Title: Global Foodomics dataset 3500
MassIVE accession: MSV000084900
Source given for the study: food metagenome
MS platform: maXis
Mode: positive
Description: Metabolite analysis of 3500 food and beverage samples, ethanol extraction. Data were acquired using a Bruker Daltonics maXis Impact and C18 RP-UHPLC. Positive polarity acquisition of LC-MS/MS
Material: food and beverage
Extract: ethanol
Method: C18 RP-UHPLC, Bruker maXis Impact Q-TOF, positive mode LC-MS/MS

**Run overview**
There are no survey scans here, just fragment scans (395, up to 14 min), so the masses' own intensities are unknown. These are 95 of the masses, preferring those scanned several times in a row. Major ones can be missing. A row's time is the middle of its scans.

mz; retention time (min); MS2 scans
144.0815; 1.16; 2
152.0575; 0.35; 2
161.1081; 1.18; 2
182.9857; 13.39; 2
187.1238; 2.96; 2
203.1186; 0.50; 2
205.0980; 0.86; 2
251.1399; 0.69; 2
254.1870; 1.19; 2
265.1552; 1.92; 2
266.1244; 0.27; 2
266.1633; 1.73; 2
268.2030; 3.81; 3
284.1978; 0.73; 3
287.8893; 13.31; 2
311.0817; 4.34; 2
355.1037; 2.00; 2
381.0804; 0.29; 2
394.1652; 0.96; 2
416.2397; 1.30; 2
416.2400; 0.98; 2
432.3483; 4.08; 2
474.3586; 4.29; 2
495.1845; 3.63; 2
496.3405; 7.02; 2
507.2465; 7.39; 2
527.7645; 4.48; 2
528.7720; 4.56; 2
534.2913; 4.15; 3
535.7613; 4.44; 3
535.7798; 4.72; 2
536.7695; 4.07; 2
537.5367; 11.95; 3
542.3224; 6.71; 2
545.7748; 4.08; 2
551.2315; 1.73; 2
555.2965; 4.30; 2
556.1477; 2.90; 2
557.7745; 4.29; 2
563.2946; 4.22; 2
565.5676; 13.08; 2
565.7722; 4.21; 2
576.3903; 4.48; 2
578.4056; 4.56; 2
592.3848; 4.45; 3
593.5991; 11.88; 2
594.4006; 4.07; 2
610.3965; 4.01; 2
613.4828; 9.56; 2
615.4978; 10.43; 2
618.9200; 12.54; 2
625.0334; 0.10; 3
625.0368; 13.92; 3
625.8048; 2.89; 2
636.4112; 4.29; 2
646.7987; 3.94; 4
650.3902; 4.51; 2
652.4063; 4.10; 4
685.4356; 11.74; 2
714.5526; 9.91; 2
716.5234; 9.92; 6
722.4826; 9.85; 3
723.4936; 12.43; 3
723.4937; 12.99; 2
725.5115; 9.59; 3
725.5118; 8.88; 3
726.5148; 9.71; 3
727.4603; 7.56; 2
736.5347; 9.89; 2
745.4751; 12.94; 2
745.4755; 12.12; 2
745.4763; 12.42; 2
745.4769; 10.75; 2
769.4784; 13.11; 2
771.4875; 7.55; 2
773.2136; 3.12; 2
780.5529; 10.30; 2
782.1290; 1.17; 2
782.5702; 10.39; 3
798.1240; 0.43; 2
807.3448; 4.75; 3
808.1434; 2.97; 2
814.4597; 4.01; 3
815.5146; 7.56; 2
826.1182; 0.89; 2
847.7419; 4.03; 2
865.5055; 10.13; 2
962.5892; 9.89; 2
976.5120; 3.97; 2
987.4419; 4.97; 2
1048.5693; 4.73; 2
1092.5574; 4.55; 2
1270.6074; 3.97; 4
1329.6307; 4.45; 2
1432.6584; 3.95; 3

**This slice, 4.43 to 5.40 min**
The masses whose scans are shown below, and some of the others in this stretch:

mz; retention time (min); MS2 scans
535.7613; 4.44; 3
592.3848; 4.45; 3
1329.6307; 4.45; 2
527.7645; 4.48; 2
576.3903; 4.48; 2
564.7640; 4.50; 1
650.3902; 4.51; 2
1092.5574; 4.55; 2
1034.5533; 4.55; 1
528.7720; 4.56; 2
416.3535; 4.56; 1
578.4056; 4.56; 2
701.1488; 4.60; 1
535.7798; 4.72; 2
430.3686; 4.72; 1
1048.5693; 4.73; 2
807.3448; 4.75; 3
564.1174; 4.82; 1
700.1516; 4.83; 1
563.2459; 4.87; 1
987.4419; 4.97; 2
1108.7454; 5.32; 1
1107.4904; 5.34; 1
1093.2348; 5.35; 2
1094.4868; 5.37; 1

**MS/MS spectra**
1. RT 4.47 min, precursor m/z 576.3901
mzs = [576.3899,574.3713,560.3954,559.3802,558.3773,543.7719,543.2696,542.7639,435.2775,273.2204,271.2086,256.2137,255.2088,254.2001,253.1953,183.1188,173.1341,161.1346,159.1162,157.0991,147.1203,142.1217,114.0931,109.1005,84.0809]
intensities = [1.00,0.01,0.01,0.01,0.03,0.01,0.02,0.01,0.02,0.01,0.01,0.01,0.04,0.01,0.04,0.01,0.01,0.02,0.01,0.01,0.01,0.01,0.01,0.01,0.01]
[M+H]+ of C33H53NO7; a weak lead is 3beta-{O-glucopyranosyloxy}-22alphaN-spirosol-5-ene, CC1CCC2(NC1)OC1CC3C4CC=C5CC(OC6OC(CO)C(O)C(O)C6O)CCC5(C)C4CCC3(C)C1C2C or something close to it. This scan alone may not settle the call. Confidence 0.51.
Peak formulas, by exact mass:
  84.0809 C5H10N+
  109.1005 C8H13+
  114.0931 C6H12NO+
  159.1162 C12H15+
  161.1346 C12H17+
  173.1341 C13H17+
  183.1188 C14H15+
  253.1953 C19H25+
  271.2086 C19H27O+
  273.2204 C19H29O+
  435.2775 C25H39O6+
  558.3773 C33H52NO6+ loss of H2O
  576.3899 C33H54NO7+ (precursor)

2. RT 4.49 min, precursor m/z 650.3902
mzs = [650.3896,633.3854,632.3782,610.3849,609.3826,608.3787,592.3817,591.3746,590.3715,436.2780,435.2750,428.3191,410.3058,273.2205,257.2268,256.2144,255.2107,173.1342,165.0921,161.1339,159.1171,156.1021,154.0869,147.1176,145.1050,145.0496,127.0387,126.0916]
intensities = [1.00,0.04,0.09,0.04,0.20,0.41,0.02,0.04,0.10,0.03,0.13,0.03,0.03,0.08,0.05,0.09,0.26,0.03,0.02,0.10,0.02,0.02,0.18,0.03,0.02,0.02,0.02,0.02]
Tentative composition C35H56NO10+. Confidence 0.74.
Peak formulas, by exact mass:
  126.0916 C7H12NO+
  127.0387 C6H7O3+
  145.0496 C6H9O4+
  147.1176 C11H15+
  154.0869 C8H12NO2+
  156.1021 C8H14NO2+
  159.1171 C12H15+
  161.1339 C12H17+
  165.0921 C10H13O2+
  173.1342 C13H17+
  255.2107 C19H27+
  257.2268 C19H29+
  273.2205 C19H29O+
  410.3058 C27H40NO2+
  428.3191 C27H42NO3+
  435.2750 C25H39O6+
  590.3715 C33H52NO8+ loss of C2H4O2
  608.3787 C33H54NO9+ loss of C2H2O
  632.3782 C35H54NO9+ loss of H2O
  650.3896 C35H56NO10+ (precursor)

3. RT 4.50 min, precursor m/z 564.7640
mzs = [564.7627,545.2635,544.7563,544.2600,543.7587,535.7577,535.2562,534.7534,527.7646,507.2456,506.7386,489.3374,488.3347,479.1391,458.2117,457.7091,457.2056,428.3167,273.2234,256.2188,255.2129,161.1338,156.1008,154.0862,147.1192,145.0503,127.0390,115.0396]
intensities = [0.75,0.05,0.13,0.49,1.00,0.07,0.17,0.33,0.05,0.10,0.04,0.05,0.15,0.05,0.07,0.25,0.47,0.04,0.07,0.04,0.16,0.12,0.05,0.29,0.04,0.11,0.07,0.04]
Neutral losses: HF to 544.7563, CH2O to 534.7534. Small ions: 161.1338 C12H17+. No confident formula. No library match.

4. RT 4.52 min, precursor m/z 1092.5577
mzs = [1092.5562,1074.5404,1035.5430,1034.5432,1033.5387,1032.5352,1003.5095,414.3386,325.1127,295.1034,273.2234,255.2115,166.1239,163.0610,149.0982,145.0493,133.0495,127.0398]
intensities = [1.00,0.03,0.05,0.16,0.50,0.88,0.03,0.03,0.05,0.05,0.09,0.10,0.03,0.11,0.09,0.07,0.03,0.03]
Tentative composition C52H86NO23+. Confidence 0.53.
Peak formulas, by exact mass:
  145.0493 C6H9O4+
  149.0982 C10H13O+
  163.0610 C6H11O5+
  255.2115 C19H27+
  273.2234 C19H29O+
  295.1034 C11H19O9+
  325.1127 C12H21O10+
  1032.5352 C50H82NO21+ loss of C2H4O2
  1092.5562 C52H86NO23+ (precursor)
Chance of each structure for C52H85NO23 [M+H]+:
  CC(=O)OC1CC(C)CNC12OC1CC3C4CCC5CC(OC6OC(CO)C(OC7OC(CO)C(O)C(OC8OCC(O)C(O)C8O)C7OC7OC(CO)C(O)C(O)C7O)C(O)C6O)CCC5(C)C4CCC3(C)C1C2C (0.40)
  other (0.60)

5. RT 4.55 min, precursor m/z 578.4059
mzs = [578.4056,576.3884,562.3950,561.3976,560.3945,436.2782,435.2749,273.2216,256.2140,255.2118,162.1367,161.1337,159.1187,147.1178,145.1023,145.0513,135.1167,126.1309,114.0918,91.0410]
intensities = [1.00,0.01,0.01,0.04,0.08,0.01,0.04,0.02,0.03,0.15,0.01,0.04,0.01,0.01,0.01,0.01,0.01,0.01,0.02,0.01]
[M+H]+ of C33H55NO7; probably CC1CCC2(NC1)OC1CC3C4CCC5CC(OC6OC(CO)C(O)C(O)C6O)CCC5(C)C4CCC3(C)C1C2C or a near isomer. Confidence 0.71. Class: Steroids and steroid derivatives.
Peak formulas, by exact mass:
  114.0918 C6H12NO+
  135.1167 C10H15+
  145.0513 C6H9O4+
  145.1023 C11H13+
  147.1178 C11H15+
  159.1187 C12H15+
  161.1337 C12H17+
  255.2118 C19H27+
  273.2216 C19H29O+
  435.2749 C25H39O6+
  560.3945 C33H54NO6+ loss of H2O
  578.4056 C33H56NO7+ (precursor)

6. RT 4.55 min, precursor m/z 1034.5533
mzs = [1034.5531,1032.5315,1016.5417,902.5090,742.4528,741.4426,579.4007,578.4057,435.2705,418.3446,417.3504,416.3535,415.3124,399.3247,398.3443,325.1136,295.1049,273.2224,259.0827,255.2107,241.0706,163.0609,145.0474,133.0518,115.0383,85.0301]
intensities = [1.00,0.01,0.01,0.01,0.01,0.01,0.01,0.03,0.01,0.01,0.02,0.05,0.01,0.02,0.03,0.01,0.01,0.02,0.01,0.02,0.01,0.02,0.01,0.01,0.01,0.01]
The ion is C50H84NO21+. Confidence 1.00.
Peak formulas, by exact mass:
  85.0301 C4H5O2+
  115.0383 C5H7O3+
  163.0609 C6H11O5+
  241.0706 C11H13O6+
  255.2107 C19H27+
  259.0827 C11H15O7+
  273.2224 C19H29O+
  295.1049 C11H19O9+
  325.1136 C12H21O10+
  398.3443 C27H44NO+
  399.3247 C27H43O2+
  416.3535 C27H46NO2+
  417.3504 C31H45+
  435.2705 C32H35O+
  578.4057 C33H56NO7+
  741.4426 C39H65O13+
  1016.5417 C50H82NO20+ loss of H2O
  1034.5531 C50H84NO21+ (precursor)

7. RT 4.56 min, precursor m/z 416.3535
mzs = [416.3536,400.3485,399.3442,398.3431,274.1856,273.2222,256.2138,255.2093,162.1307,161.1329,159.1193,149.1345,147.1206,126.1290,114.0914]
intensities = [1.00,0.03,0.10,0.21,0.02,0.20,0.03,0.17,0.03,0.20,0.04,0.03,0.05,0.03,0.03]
The ion is C27H46NO2+. May be an in-source fragment. Confidence 1.00.
Peak formulas, by exact mass:
  114.0914 C6H12NO+
  126.1290 C8H16N+
  149.1345 C11H17+
  161.1329 C12H17+
  273.2222 C19H29O+
  398.3431 C27H44NO+ loss of H2O
  416.3536 C27H46NO2+ (precursor)

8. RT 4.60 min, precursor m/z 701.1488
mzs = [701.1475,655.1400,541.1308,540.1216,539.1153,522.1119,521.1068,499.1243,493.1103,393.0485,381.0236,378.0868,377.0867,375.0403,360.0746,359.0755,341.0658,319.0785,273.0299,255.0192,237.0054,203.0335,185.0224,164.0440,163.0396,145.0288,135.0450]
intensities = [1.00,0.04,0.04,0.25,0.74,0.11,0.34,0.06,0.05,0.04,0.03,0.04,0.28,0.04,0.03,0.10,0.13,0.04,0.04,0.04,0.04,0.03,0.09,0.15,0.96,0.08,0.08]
Tentatively 3,4,5-tricaffeoylquinic acid, O=C(C=Cc1ccc(O)c(O)c1)OC1CC(O)(C(=O)O)CC(OC(=O)C=Cc2ccc(O)c(O)c2)C1OC(=O)C=Cc1ccc(O)c(O)c1 (C34H30O15, [M+Na]+). Confidence 0.52.
Peak formulas, by exact mass:
  135.0450 C8H7O2+
  145.0288 C9H5O2+
  163.0396 C9H7O3+
  185.0224 C9H6NaO3+
  393.0485 C17H13O11+
  701.1475 C34H30NaO15+ (precursor)
Chance of each structure for C34H30O15 [M+Na]+:
  3,4,5-tricaffeoylquinic acid, O=C(C=Cc1ccc(O)c(O)c1)OC1CC(O)(C(=O)O)CC(OC(=O)C=Cc2ccc(O)c(O)c2)C1OC(=O)C=Cc1ccc(O)c(O)c1 (0.52)
  1,3,5-Tricaffeoylquinic acid, O=C(C=Cc1ccc(O)c(O)c1)OC1CC(OC(=O)C=Cc2ccc(O)c(O)c2)(C(=O)O)CC(OC(=O)C=Cc2ccc(O)c(O)c2)C1O (0.11)
  O=C(C=Cc1ccc(O)c(O)c1)OC1CC(OC(=O)C=Cc2ccc(O)c(O)c2)(C(=O)O)CC(O)C1OC(=O)C=Cc1ccc(O)c(O)c1 (0.05)
  O=C(C=Cc1ccc(O)c(O)c1)OC1CCC(O)(C(=O)O)C(OC(=O)C=Cc2ccc(O)c(O)c2)C1OC(=O)C=Cc1ccc(O)c(O)c1 (0.05)
  other (0.27)

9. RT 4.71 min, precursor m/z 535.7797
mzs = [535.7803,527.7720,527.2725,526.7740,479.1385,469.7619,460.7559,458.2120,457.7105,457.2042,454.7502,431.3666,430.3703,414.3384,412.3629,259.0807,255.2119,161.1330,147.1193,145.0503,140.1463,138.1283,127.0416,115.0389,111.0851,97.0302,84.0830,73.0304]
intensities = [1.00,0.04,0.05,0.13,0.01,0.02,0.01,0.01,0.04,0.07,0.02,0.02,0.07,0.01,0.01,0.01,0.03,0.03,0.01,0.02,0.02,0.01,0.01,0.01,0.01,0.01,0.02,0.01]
Small ions: 138.1283 C9H16N+, 97.0302 C5H5O2+. No confident formula. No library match.

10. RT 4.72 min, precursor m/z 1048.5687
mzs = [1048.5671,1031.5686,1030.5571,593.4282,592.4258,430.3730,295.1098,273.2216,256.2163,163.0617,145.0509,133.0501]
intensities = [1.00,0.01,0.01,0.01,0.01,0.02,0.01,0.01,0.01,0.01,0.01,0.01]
Tentative composition C51H86NO21+. Confidence 0.71. Class: Steroids and steroid derivatives.
Peak formulas, by exact mass:
  133.0501 C5H9O4+
  145.0509 C6H9O4+
  163.0617 C6H11O5+
  273.2216 C19H29O+
  430.3730 C28H48NO2+
  592.4258 C34H58NO7+
  593.4282 C31H61O10+
  1030.5571 C51H84NO20+ loss of H2O
  1048.5671 C51H86NO21+ (precursor)

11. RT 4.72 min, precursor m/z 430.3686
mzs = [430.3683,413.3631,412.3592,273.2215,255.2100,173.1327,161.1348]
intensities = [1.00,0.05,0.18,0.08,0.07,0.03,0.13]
The ion is C28H48NO2+. Confidence 1.00.
Peak formulas, by exact mass:
  173.1327 C13H17+
  255.2100 C19H27+
  273.2215 C19H29O+
  412.3592 C28H46NO+ loss of H2O
  430.3683 C28H48NO2+ (precursor)

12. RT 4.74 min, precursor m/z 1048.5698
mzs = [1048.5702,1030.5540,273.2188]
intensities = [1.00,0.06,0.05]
Tentative composition C51H86NO21+. This scan alone may not settle the call.

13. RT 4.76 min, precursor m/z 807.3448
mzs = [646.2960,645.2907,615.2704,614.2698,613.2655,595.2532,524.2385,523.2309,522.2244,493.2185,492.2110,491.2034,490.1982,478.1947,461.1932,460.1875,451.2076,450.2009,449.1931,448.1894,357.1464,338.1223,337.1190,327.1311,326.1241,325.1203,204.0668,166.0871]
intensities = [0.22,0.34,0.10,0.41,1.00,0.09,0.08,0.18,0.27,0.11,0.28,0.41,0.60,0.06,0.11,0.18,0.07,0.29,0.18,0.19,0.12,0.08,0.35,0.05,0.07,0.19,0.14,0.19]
[M+H]+ of C41H50N4O13; a weak lead is C=CC1=C(C)C(Cc2[nH]c(C3c4[nH]c(Cc5[nH]c(C=O)c(C)c5CCOC5OC(CO)C(O)C(O)C5O)c(C)c4C(=O)C3C(=O)OC)c(CCC(=O)O)c2C)NC1=O or something close to it. Confidence 0.50.
Peak formulas, by exact mass:
  166.0871 C9H12NO2+
  204.0668 C11H10NO3+
  325.1203 C18H17N2O4+
  357.1464 C19H21N2O5+
  478.1947 C20H32NO12+
  492.2110 C21H34NO12+

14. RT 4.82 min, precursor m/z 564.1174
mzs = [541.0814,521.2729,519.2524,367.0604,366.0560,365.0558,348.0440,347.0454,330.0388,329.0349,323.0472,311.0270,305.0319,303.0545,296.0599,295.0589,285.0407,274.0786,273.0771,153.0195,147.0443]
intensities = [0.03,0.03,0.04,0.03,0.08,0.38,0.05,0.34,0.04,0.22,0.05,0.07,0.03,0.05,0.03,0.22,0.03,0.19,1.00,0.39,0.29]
Ranked ion formulas (unconfirmed): C25H26NO12S+ 0.17. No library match.

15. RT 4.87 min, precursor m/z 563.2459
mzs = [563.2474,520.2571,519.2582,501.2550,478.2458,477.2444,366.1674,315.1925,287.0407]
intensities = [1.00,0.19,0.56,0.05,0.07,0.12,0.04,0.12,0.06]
C27H40NaO11+; most likely C27H40O11 as [M+Na]+. No structure assigned. Confidence 0.95.
Peak formulas, by exact mass:
  315.1925 C18H28NaO3+
  477.2444 C24H38NaO8+ loss of C3H2O3
  519.2582 C26H40NaO9+ loss of CO2
  563.2474 C27H40NaO11+ (precursor)

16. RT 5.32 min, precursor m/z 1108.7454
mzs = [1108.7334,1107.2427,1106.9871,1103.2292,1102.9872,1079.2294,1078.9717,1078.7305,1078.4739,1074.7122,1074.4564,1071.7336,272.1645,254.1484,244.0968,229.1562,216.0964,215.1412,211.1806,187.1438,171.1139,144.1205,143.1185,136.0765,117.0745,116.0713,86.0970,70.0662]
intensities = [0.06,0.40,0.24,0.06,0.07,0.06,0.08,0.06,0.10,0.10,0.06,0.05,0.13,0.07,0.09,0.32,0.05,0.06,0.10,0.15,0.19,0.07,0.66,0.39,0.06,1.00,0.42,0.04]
Small ions: 116.0713 C5H10NO2+, 86.0970 C5H12N+. No confident formula. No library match.

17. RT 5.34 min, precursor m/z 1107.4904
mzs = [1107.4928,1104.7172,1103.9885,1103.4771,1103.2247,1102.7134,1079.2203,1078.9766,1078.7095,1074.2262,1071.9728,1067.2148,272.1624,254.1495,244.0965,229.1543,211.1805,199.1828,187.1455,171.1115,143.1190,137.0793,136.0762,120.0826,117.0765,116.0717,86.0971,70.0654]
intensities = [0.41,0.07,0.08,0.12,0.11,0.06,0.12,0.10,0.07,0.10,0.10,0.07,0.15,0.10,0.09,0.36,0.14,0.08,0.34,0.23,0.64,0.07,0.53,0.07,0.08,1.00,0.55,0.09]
Small ions: 120.0826 C8H10N+, 116.0717 C5H10NO2+, 86.0971 C5H12N+, 70.0654 C4H8N+. No confident formula. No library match.

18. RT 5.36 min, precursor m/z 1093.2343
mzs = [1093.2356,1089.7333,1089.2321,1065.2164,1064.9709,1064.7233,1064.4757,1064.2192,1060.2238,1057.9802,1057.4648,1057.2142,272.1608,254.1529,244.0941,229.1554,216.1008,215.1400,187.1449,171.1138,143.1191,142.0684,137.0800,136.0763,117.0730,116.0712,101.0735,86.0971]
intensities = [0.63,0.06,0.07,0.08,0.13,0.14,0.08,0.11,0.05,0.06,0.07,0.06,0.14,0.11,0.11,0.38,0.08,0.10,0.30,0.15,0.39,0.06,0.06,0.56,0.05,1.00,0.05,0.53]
Small ions: 116.0712 C5H10NO2+, 86.0971 C5H12N+. No confident formula. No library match.

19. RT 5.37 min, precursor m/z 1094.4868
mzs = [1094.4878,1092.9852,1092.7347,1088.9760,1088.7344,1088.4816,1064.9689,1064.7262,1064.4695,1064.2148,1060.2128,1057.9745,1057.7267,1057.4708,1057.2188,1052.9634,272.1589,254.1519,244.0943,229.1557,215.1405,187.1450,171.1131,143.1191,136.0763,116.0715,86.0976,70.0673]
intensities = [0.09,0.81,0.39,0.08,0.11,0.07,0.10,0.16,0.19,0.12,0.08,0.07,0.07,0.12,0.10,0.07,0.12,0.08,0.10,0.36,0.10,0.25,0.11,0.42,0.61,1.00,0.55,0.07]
Small ions: 116.0715 C5H10NO2+, 86.0976 C5H12N+. No confident formula. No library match.

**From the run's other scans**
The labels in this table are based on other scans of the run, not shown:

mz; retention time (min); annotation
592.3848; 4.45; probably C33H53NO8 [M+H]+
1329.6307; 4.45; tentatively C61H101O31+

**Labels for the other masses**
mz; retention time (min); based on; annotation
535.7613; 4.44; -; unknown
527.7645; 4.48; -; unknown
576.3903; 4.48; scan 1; tentatively 3beta-{O-glucopyranosyloxy}-22alphaN-spirosol-5-ene or an isomer, C33H53NO7 [M+H]+
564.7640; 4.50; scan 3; unknown
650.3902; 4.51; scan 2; tentatively C35H56NO10+
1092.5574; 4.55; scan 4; tentatively C52H86NO23+
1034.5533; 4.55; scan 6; C50H84NO21+
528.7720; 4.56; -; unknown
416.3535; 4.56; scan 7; C27H46NO2+
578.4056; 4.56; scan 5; likely CC1CCC2(NC1)OC1CC3C4CCC5CC(OC6OC(CO)C(O)C(O)C6O)CCC5(C)C4CCC3(C)C1C2C or an isomer, C33H55NO7 [M+H]+
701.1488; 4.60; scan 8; tentatively 3,4,5-tricaffeoylquinic acid, C34H30O15 [M+Na]+
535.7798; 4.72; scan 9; unknown
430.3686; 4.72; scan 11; C28H48NO2+
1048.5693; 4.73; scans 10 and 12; tentatively C51H86NO21+
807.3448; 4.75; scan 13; tentatively C=CC1=C(C)C(Cc2[nH]c(C3c4[nH]c(Cc5[nH]c(C=O)c(C)c5CCOC5OC(CO)C(O)C(O)C5O)c(C)c4C(=O)C3C(=O)OC)c(CCC(=O)O)c2C)NC1=O or an isomer, C41H50N4O13 [M+H]+
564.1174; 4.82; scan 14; unknown
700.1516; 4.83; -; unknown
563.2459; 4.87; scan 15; probably C27H40O11 [M+Na]+
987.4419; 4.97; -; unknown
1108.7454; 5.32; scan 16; unknown
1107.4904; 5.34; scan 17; unknown
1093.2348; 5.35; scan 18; unknown
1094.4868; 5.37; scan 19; unknown